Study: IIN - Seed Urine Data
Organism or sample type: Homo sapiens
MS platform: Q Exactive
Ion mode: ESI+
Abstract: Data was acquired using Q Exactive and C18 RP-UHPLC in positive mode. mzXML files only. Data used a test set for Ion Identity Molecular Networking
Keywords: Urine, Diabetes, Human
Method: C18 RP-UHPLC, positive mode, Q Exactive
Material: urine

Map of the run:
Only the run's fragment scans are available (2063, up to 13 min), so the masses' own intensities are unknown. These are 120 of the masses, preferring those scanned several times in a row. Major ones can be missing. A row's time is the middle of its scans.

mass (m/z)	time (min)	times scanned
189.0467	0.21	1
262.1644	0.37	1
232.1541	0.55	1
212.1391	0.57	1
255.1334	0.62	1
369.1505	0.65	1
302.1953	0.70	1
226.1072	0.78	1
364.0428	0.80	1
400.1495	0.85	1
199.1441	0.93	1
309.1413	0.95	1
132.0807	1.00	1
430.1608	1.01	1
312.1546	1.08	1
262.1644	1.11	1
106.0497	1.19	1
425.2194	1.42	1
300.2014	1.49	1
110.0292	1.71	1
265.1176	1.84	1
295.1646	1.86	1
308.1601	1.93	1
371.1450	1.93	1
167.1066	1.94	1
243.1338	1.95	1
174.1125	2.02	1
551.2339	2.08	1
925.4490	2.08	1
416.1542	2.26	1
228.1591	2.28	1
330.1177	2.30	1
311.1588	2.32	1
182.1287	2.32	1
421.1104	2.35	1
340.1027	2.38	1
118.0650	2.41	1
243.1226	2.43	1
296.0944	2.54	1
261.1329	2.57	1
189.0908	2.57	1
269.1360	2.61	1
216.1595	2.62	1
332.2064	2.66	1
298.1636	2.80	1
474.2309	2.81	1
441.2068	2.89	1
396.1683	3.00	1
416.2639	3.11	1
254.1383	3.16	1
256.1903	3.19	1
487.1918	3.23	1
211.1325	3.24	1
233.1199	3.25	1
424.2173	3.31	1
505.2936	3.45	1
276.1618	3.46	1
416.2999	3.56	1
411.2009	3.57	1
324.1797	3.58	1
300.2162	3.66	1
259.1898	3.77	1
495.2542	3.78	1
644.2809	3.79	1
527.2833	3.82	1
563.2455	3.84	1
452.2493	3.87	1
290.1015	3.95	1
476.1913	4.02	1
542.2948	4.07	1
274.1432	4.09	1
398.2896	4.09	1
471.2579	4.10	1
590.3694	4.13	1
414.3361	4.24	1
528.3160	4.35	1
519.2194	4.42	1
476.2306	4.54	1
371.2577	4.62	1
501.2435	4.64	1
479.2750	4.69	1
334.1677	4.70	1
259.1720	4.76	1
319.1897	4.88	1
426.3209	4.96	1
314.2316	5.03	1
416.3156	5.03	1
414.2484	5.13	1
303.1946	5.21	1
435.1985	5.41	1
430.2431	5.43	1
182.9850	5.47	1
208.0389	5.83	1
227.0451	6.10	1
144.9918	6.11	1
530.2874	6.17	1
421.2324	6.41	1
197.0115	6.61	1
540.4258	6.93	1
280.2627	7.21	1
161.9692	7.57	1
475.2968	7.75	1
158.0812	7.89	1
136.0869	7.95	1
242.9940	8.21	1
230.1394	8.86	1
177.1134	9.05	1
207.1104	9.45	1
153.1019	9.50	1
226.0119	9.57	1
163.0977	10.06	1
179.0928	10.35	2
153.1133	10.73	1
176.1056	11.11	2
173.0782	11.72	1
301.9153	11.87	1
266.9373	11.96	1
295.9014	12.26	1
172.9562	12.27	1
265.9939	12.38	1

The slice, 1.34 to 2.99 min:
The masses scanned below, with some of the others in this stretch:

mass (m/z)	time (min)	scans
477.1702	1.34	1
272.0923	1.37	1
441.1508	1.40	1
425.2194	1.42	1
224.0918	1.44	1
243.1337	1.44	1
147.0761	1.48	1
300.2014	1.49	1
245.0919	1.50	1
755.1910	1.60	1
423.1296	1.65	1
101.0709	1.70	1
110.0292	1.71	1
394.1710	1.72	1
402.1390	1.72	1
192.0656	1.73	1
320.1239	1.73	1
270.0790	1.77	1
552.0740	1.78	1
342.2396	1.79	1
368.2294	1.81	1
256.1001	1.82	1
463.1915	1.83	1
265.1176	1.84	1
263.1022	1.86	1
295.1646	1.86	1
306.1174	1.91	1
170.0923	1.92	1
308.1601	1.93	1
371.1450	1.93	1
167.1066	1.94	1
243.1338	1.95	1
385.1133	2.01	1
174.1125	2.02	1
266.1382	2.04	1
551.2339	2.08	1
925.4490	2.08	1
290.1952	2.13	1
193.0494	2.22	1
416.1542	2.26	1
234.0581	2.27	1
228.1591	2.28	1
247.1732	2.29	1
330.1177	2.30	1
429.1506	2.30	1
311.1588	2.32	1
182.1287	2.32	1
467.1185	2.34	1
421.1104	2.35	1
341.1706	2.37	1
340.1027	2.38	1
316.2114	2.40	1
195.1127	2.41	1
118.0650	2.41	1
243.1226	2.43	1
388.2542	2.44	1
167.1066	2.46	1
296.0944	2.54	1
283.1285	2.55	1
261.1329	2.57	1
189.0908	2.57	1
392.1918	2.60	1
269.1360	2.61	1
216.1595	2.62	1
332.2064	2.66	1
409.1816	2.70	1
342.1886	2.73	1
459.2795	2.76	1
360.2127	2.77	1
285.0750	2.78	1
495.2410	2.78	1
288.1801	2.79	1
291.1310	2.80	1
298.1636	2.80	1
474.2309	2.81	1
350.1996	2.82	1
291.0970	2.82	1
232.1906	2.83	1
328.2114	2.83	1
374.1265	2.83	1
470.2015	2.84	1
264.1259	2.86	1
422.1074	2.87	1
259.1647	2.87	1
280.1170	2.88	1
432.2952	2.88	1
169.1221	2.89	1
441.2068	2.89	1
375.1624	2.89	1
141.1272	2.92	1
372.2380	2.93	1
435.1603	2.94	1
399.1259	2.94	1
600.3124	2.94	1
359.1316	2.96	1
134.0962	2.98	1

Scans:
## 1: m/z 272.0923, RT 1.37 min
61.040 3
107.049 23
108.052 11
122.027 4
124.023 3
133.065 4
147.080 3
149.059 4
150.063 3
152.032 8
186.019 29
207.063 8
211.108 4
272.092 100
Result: Ion C10H19NNaO4S+, likely [M+Na]+ of C10H19NO4S; structure open. Estimated probability 0.92.
Ranked candidates for C10H19NO4S [M+Na]+:
  N-acetylfelinine*, CC(=O)NC(CSC(C)(C)CCO)C(=O)O (0.29)
  other (0.71)
Annotated peaks:
  107.049: C7H7O+
  122.027: C3H8NO2S+
  133.065: C9H9O+
  147.080: C10H11O+
  149.059: C9H9O2+
  152.032: C5H7NNaO3+
  186.019: C5H9NNaO3S+ loss of C5H10O
  272.092: C10H19NNaO4S+ precursor

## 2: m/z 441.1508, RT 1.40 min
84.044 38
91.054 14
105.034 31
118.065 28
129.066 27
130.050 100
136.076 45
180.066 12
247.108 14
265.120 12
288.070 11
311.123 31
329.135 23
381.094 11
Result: Ion C19H25N2O10+, likely [M+H]+ of C19H24N2O10; structure open. Estimated probability 0.92.
Ranked candidates for C19H24N2O10 [M+H]+:
  NC(=O)CCC(NC(=O)Cc1ccccc1)C(=O)OC1OC(C(=O)O)C(O)C(O)C1O (in silico) (0.13)
  other (0.87)
Annotated peaks:
  84.044: C4H6NO+
  91.054: C7H7+
  105.034: C7H5O+
  118.065: C8H8N+
  129.066: C5H9N2O2+
  130.050: C5H8NO3+
  136.076: C8H10NO+
  180.066: C9H10NO3+
  247.108: C13H15N2O3+
  288.070: C11H14NO8+
  311.123: C14H19N2O6+
  329.135: C14H21N2O7+
  381.094: C16H17N2O9+ loss of C3H8O

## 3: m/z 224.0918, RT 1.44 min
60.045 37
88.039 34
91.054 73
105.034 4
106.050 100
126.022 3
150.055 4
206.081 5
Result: Composition C11H14NO4+; not identified further. Estimated probability 1.00.
Annotated peaks:
  60.045: C2H6NO+
  88.039: C3H6NO2+
  91.054: C7H7+
  106.050: C3H8NO3+
  206.081: C11H12NO3+ loss of H2O

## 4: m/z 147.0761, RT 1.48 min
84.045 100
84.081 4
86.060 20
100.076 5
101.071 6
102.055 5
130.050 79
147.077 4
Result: C5H10N2O3, seen as [M+H]+. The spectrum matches Glutamine, N=C(O)CCC(N)C(=O)O (MSI level 2).
Annotated peaks:
  84.045: C4H6NO+ loss of CH5NO2
  101.071: C4H9N2O+ loss of CH2O2
  102.055: C4H8NO2+ loss of CH3NO
  130.050: C5H8NO3+ loss of NH3
  147.077: C5H11N2O3+ precursor

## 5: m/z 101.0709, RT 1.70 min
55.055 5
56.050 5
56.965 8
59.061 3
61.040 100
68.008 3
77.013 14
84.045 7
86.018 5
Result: Ion C4H9N2O+, likely [M+H]+ of C4H8N2O; structure open. Estimated probability 0.91.
Annotated peaks:
  56.050: C3H6N+ loss of CH3NO
  84.045: C4H6NO+ loss of NH3

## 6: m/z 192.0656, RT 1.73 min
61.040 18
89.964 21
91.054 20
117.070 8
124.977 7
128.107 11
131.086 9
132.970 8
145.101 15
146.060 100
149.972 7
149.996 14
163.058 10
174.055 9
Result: Ion C10H10NO3+, likely [M+H]+ of C10H9NO3; structure open. Estimated probability 0.95.
Annotated peaks:
  91.054: C7H7+
  117.070: C9H9+ loss of CHNO3
  146.060: C9H8NO+ loss of CH2O2
  174.055: C10H8NO2+ loss of H2O

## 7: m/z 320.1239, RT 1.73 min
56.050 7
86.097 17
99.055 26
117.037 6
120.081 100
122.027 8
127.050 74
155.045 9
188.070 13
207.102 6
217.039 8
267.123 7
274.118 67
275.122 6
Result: Ion C15H18N3O5+, likely [M+H]+ of C15H17N3O5; structure open. Estimated probability 0.88.
Annotated peaks:
  56.050: C3H6N+
  86.097: C5H12N+
  99.055: C4H7N2O+
  120.081: C8H10N+
  127.050: C5H7N2O2+
  155.045: C6H7N2O3+
  188.070: C11H10NO2+
  207.102: C12H15O3+
  274.118: C14H16N3O3+ loss of CH2O2

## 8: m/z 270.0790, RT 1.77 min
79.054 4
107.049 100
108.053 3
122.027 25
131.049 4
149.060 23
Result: Ion C12H16NO4S+, likely [M+H]+ of C12H15NO4S; structure open. Estimated probability 1.00.
Ranked candidates for C12H15NO4S [M+H]+:
  NC(CSC(CC(=O)O)c1ccccc1)C(=O)O (in silico) (0.21)
  other (0.79)
Annotated peaks:
  79.054: C6H7+
  107.049: C7H7O+
  122.027: C3H8NO2S+
  149.060: C9H9O2+

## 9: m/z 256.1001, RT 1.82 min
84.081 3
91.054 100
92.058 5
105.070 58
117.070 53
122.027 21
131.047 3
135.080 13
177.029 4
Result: Ion C12H18NO3S+, likely [M+H]+ of C12H17NO3S; structure open. Estimated probability 0.92.
Ranked candidates for C12H17NO3S [M+H]+:
  NC(CSC(CCO)c1ccccc1)C(=O)O (in silico) (0.16)
  other (0.84)
Annotated peaks:
  91.054: C7H7+
  105.070: C8H9+
  117.070: C9H9+
  122.027: C3H8NO2S+
  135.080: C9H11O+

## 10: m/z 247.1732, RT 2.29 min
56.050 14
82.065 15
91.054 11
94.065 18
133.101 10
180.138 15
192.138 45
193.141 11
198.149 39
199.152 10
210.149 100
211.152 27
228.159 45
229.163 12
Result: Ion formula probably C12H24NO4+. What was isolated is the M+1 isotope of that ion. Estimated probability 0.66.

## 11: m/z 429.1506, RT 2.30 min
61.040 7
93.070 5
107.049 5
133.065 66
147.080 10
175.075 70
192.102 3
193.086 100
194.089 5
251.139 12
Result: Ranked ion formulas (unconfirmed): C18H25N2O10+ 0.43.

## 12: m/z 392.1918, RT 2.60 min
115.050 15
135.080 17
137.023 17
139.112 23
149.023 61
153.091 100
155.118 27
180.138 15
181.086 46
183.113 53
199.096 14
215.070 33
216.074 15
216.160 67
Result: Ion formula probably C17H30NO9+. This spectrum alone may not be enough to confirm it. Estimated probability 0.55.
Annotated peaks:
  135.080: C9H11O+
  137.023: C7H5O3+
  139.112: C9H15O+
  149.023: C8H5O3+
  153.091: C9H13O2+
  180.138: C11H18NO+
  181.086: C10H13O3+
  199.096: C10H15O4+
  215.070: C13H11O3+
  216.160: C11H22NO3+

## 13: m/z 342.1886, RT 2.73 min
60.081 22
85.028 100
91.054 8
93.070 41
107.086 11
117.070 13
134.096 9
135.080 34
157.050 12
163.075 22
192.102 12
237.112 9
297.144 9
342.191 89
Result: Low-mass fragments fit 135.080 C9H11O+, 134.096 C9H12N+, 117.070 C9H9+, 107.086 C8H11+, 93.070 C7H9+, 91.054 C7H7+, 85.028 C4H5O2+, 60.081 C3H10N+.

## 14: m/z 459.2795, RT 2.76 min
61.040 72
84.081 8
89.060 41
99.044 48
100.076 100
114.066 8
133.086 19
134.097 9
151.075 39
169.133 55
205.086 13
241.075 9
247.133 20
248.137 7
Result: Ion formula probably C20H43O11+. This scan alone may not settle the call. Much of the strong signal is not assigned to this ion.

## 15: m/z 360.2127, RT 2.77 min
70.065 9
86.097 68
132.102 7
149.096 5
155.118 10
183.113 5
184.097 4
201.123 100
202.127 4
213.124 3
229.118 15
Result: Tentatively Asp-Ile-Ile, CCC(C)C(NC(=O)C(NC(=O)C(N)CC(=O)O)C(C)CC)C(=O)O or a related isomer (C16H29N3O6, [M+H]+). Estimated probability 0.51.
Annotated peaks:
  70.065: C4H8N+
  86.097: C5H12N+
  132.102: C6H14NO2+
  149.096: C10H13O+
  155.118: C8H15N2O+
  183.113: C9H15N2O2+
  184.097: C9H14NO3+
  201.123: C9H17N2O3+
  229.118: C10H17N2O4+

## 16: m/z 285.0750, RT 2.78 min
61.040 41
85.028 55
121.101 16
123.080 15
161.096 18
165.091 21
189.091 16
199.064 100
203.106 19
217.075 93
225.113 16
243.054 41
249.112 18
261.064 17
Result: Likely metal adduct ion. Estimated probability 0.55.

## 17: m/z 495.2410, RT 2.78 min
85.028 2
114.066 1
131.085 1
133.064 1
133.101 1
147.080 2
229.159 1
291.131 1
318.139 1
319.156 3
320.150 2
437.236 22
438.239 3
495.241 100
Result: Ion formula probably C20H40NaO12+. This scan alone may not settle the call. Estimated probability 0.80.
Annotated peaks:
  85.028: C4H5O2+
  131.085: C10H11+
  133.064: C9H9O+
  133.101: C10H13+
  147.080: C10H11O+
  229.159: C16H21O+
  437.236: C18H38NaO10+ loss of C2H2O2
  495.241: C20H40NaO12+ precursor

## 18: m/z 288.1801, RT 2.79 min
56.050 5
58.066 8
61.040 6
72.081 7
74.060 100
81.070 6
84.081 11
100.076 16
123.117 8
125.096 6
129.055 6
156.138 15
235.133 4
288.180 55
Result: Ion formula probably C14H26NO5+. Estimated probability 0.78.
Annotated peaks:
  56.050: C3H6N+
  58.066: C3H8N+
  72.081: C4H10N+
  74.060: C3H8NO+
  81.070: C6H9+
  84.081: C5H10N+
  100.076: C5H10NO+
  123.117: C9H15+
  125.096: C8H13O+
  129.055: C6H9O3+
  156.138: C9H18NO+
  235.133: C14H19O3+ loss of 2 H2O + NH3
  288.180: C14H26NO5+ precursor

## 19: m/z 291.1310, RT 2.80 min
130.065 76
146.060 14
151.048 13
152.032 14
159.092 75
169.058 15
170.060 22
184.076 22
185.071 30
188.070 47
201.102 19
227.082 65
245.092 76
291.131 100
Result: Likely metal adduct ion. Estimated probability 0.51.

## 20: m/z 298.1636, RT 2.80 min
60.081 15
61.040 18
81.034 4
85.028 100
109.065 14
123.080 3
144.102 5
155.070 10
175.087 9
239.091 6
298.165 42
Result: Ion formula probably C15H24NO5+. This ion alone may not settle the call. Estimated probability 0.87.
Annotated peaks:
  60.081: C3H10N+
  85.028: C4H5O2+
  109.065: C7H9O+
  144.102: C7H14NO2+
  155.070: C8H11O3+
  239.091: C12H15O5+ loss of C3H9N
  298.165: C15H24NO5+ precursor

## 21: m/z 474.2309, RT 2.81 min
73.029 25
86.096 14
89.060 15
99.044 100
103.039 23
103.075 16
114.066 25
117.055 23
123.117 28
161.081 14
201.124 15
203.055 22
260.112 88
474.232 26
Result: Low-mass fragments fit 123.117 C9H15+, 117.055 C5H9O3+, 114.066 C4H8N3O+, 103.075 C5H11O2+, 103.039 C4H7O3+, 99.044 C5H7O2+, 89.060 C4H9O2+, 86.096 C5H12N+, 73.029 C3H5O2+.

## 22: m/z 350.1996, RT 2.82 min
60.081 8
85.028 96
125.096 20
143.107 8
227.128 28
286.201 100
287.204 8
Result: Ion formula probably C16H32NO5S+. Estimated probability 0.52.
Annotated peaks:
  60.081: C3H10N+
  85.028: C4H5O2+
  125.096: C8H13O+
  143.107: C8H15O2+
  227.128: C12H19O4+
  286.201: C15H28NO4+ loss of CH4OS

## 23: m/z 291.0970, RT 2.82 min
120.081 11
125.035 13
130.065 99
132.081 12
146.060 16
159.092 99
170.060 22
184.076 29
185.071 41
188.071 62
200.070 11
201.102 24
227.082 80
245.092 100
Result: Tentatively Malonyltryptophan, O=C(O)CC(=O)NC(Cc1c[nH]c2ccccc12)C(=O)O (C14H14N2O5, [M+H]+). Estimated probability 0.66. Class: Carboxylic acids and derivatives.
Ranked candidates for C14H14N2O5 [M+H]+:
  Malonyltryptophan, O=C(O)CC(=O)NC(Cc1c[nH]c2ccccc12)C(=O)O (0.66)
  other (0.34)
Annotated peaks:
  120.081: C8H10N+
  125.035: C5H5N2O2+
  130.065: C9H8N+
  132.081: C9H10N+
  146.060: C9H8NO+
  159.092: C10H11N2+
  170.060: C11H8NO+
  184.076: C12H10NO+
  185.071: C11H9N2O+
  188.071: C11H10NO2+
  200.070: C12H10NO2+ loss of C2H5NO3
  201.102: C12H13N2O+ loss of C2H2O4
  227.082: C13H11N2O2+ loss of CH2O2 + H2O
  245.092: C13H13N2O3+ loss of CH2O2

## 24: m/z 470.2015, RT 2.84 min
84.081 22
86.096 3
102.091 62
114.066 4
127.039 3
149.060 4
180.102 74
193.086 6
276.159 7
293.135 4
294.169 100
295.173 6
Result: Ion formula probably C22H32NO10+. Estimated probability 0.66.
Annotated peaks:
  84.081: C5H10N+
  102.091: C5H12NO+
  149.060: C9H9O2+
  180.102: C10H14NO2+
  193.086: C11H13O3+
  276.159: C16H22NO3+
  294.169: C16H24NO4+

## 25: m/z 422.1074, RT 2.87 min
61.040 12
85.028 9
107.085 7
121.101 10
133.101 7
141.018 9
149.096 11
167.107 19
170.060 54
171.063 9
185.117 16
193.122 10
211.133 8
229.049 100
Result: Ranked ion formulas (unconfirmed): C20H19ClF2N3O3+ 0.18. Low-mass fragments fit 149.096 C10H13O+, 133.101 C10H13+, 121.101 C9H13+, 107.085 C8H11+, 85.028 C4H5O2+.

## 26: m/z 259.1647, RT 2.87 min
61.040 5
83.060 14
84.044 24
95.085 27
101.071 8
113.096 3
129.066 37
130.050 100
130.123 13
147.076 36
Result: Tentatively 4-methylhexanoylglutamine, CCC(C)CCC(=O)NC(CCC(N)=O)C(=O)O or a related isomer (C12H22N2O4, [M+H]+). Estimated probability 0.53. Class: Carboxylic acids and derivatives.
Annotated peaks:
  83.060: C4H7N2+
  84.044: C4H6NO+
  95.085: C7H11+
  101.071: C4H9N2O+
  129.066: C5H9N2O2+
  130.050: C5H8NO3+
  130.123: C7H16NO+
  147.076: C5H11N2O3+

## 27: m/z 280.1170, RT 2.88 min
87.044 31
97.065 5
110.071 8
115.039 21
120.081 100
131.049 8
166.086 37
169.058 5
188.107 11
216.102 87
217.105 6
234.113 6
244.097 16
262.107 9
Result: Tentatively 5-[[(1S)-1-carboxy-2-phenylethyl]amino]-5-oxopentanoic acid, O=C(O)CCCC(=O)NC(Cc1ccccc1)C(=O)O (C14H17NO5, [M+H]+). Estimated probability 0.60. Class: Carboxylic acids and derivatives.
Ranked candidates for C14H17NO5 [M+H]+:
  5-[[(1S)-1-carboxy-2-phenylethyl]amino]-5-oxopentanoic acid, O=C(O)CCCC(=O)NC(Cc1ccccc1)C(=O)O (0.60)
  other (0.40)
Annotated peaks:
  87.044: C4H7O2+
  97.065: C6H9O+
  115.039: C5H7O3+
  120.081: C8H10N+
  131.049: C9H7O+
  166.086: C9H12NO2+
  188.107: C12H14NO+ loss of C2H4O4
  216.102: C13H14NO2+ loss of CH2O2 + H2O
  234.113: C13H16NO3+ loss of CH2O2
  244.097: C14H14NO3+ loss of 2 H2O
  262.107: C14H16NO4+ loss of H2O

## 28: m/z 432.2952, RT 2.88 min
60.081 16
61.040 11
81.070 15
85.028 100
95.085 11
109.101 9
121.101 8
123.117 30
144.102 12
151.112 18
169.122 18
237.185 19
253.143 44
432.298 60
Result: Tentatively the lipid CAR 15:1;O3 (C22H41NO7, [M+H]+). Estimated probability 0.50.
Annotated peaks:
  60.081: C3H10N+
  81.070: C6H9+
  85.028: C4H5O2+
  95.085: C7H11+
  109.101: C8H13+
  121.101: C9H13+
  123.117: C9H15+
  144.102: C7H14NO2+
  151.112: C10H15O+
  169.122: C10H17O2+
  237.185: C15H25O2+
  432.298: C22H42NO7+ precursor

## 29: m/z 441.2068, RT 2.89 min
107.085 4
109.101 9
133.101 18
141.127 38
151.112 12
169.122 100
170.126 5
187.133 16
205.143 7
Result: Ranked ion formulas (unconfirmed): C29H29O4+ 0.12. Low-mass fragments fit 169.122 C10H17O2+, 151.112 C10H15O+, 141.127 C9H17O+, 133.101 C10H13+, 109.101 C8H13+.

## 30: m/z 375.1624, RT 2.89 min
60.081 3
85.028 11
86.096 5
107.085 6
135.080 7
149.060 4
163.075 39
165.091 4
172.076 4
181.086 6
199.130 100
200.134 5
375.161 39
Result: Ion C15H28NaO9+, likely [M+Na]+ of C15H28O9; structure open. Estimated probability 0.88. Class: Organooxygen compounds. This ion alone may not settle the call.
Annotated peaks:
  85.028: C4H5O2+
  107.085: C8H11+
  135.080: C9H11O+
  149.060: C9H9O2+
  163.075: C10H11O2+
  181.086: C10H13O3+
  199.130: C9H20NaO3+
  375.161: C15H28NaO9+ precursor

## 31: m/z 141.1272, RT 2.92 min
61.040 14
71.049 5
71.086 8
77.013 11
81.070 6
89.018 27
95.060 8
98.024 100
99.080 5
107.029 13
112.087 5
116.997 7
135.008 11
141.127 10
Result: Ion C9H17O+, likely [M+H]+ of C9H16O; structure open. Much of the strong signal is not assigned to this ion.

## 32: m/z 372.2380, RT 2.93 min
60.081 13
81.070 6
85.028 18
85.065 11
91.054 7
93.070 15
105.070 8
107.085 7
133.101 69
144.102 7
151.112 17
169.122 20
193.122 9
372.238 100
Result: Ion C19H34NO6+, likely [M+H]+ of C19H33NO6; structure open. This scan alone may not settle the call. Estimated probability 0.79.
Annotated peaks:
  60.081: C3H10N+
  81.070: C6H9+
  85.028: C4H5O2+
  85.065: C5H9O+
  91.054: C7H7+
  93.070: C7H9+
  105.070: C8H9+
  107.085: C8H11+
  133.101: C10H13+
  144.102: C7H14NO2+
  151.112: C10H15O+
  169.122: C10H17O2+
  193.122: C12H17O2+
  372.238: C19H34NO6+ precursor

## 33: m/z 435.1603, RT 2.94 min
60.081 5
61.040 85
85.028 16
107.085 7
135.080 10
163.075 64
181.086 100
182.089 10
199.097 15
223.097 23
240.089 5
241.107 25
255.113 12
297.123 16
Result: Ranked ion formulas (unconfirmed): C17H27N2O11+ 0.63. If right, neutral C17H26N2O11, [M+H]+. If C17H27N2O11+: fragments: 255.113 C15H15N2O2+, 241.107 C12H17O5+, 223.097 C12H15O4+, 199.097 C10H15O4+, 181.086 C10H13O3+, 163.075 C10H11O2+, 135.080 C9H11O+, 107.085 C8H11+, 85.028 C4H5O2+, 60.081 C3H10N+.

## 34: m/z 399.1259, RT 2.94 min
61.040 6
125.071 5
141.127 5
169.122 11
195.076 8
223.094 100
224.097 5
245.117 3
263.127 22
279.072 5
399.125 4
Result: Ion C16H24NaO10+, likely [M+Na]+ of C16H24O10; structure open. This scan alone may not settle the call. Estimated probability 0.75.
Annotated peaks:
  141.127: C9H17O+
  169.122: C10H17O2+
  223.094: C10H16NaO4+
  263.127: C15H19O4+
  279.072: C10H15O9+
  399.125: C16H24NaO10+ precursor

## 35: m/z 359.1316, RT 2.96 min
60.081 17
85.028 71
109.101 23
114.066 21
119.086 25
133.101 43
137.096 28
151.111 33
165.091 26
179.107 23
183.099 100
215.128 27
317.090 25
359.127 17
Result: Neutral losses: C6H8O6 to 183.099. Low-mass fragments fit 151.111 C10H15O+, 137.096 C9H13O+, 133.101 C10H13+, 119.086 C9H11+, 114.066 C4H8N3O+, 109.101 C8H13+, 85.028 C4H5O2+, 60.081 C3H10N+.

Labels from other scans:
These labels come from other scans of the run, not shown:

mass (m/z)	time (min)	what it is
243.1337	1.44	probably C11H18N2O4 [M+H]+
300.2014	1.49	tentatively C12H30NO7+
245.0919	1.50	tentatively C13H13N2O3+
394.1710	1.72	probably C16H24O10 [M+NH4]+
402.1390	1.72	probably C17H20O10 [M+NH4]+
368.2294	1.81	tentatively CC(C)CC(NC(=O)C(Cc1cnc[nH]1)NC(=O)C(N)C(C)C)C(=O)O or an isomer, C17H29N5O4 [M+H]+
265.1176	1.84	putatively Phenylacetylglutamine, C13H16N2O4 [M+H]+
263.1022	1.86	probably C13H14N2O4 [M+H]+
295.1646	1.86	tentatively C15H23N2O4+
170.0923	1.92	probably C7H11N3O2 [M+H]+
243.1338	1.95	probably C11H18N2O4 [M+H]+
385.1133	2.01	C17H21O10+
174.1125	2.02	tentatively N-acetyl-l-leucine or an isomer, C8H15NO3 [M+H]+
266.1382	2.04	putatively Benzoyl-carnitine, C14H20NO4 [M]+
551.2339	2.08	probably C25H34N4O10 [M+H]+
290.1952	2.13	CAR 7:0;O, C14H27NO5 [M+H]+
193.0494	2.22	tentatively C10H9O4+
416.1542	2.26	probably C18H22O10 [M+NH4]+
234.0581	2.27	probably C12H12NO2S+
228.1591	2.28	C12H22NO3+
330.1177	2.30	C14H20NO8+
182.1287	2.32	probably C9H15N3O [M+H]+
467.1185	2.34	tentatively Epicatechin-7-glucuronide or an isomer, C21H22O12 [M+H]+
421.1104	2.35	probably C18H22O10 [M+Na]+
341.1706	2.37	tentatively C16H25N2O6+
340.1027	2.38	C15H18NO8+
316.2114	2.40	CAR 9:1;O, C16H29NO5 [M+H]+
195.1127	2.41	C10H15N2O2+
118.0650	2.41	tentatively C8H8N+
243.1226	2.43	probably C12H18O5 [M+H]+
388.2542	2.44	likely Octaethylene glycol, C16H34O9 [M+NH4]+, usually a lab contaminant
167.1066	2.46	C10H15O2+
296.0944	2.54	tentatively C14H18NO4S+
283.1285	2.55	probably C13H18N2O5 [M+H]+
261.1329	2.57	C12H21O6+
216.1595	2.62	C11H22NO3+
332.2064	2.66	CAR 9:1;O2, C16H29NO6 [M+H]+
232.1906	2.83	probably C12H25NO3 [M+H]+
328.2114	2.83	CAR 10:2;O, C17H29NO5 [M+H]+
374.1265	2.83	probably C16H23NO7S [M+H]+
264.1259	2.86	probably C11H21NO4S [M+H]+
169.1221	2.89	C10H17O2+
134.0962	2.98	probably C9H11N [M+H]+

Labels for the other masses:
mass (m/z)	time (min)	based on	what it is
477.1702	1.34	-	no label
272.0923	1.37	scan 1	probably C10H19NO4S [M+Na]+
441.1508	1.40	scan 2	probably C19H24N2O10 [M+H]+
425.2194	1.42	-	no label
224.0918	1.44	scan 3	C11H14NO4+
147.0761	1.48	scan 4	putatively Glutamine, C5H10N2O3 [M+H]+
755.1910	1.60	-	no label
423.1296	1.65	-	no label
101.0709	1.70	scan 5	probably C4H8N2O [M+H]+
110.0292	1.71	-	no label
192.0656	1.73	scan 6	probably C10H9NO3 [M+H]+
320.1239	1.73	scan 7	probably C15H17N3O5 [M+H]+
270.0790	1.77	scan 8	probably C12H15NO4S [M+H]+
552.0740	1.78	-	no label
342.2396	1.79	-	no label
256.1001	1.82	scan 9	probably C12H17NO3S [M+H]+
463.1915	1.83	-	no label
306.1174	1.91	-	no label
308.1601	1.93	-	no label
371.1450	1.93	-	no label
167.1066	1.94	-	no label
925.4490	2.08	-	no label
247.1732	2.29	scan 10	perhaps an isotope peak of C12H24NO4+
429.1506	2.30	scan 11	no label
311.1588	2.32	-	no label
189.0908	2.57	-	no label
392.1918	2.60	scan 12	tentatively C17H30NO9+
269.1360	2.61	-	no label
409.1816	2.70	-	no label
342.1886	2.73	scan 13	no label
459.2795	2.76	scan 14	tentatively C20H43O11+ (the spectrum may be mixed)
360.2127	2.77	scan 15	tentatively Asp-Ile-Ile or an isomer, C16H29N3O6 [M+H]+
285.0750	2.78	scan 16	probably a metal adduct ion
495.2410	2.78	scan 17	tentatively C20H40NaO12+
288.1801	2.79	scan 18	tentatively C14H26NO5+
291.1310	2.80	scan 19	probably a metal adduct ion
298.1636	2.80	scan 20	tentatively C15H24NO5+
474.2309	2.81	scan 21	no label
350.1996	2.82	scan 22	tentatively C16H32NO5S+
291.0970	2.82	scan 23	tentatively Malonyltryptophan, C14H14N2O5 [M+H]+
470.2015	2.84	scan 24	tentatively C22H32NO10+
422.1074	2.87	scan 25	no label
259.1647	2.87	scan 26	tentatively 4-methylhexanoylglutamine or an isomer, C12H22N2O4 [M+H]+
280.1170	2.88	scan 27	tentatively 5-[[(1S)-1-carboxy-2-phenylethyl]amino]-5-oxopentanoic acid, C14H17NO5 [M+H]+
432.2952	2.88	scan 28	tentatively CAR 15:1;O3, C22H41NO7 [M+H]+
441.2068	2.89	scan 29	no label
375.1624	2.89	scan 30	probably C15H28O9 [M+Na]+
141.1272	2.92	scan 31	probably C9H16O [M+H]+ (the spectrum may be mixed)
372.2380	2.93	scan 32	probably C19H33NO6 [M+H]+
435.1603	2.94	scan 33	no label
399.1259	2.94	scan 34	probably C16H24O10 [M+Na]+
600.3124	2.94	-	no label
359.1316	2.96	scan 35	no label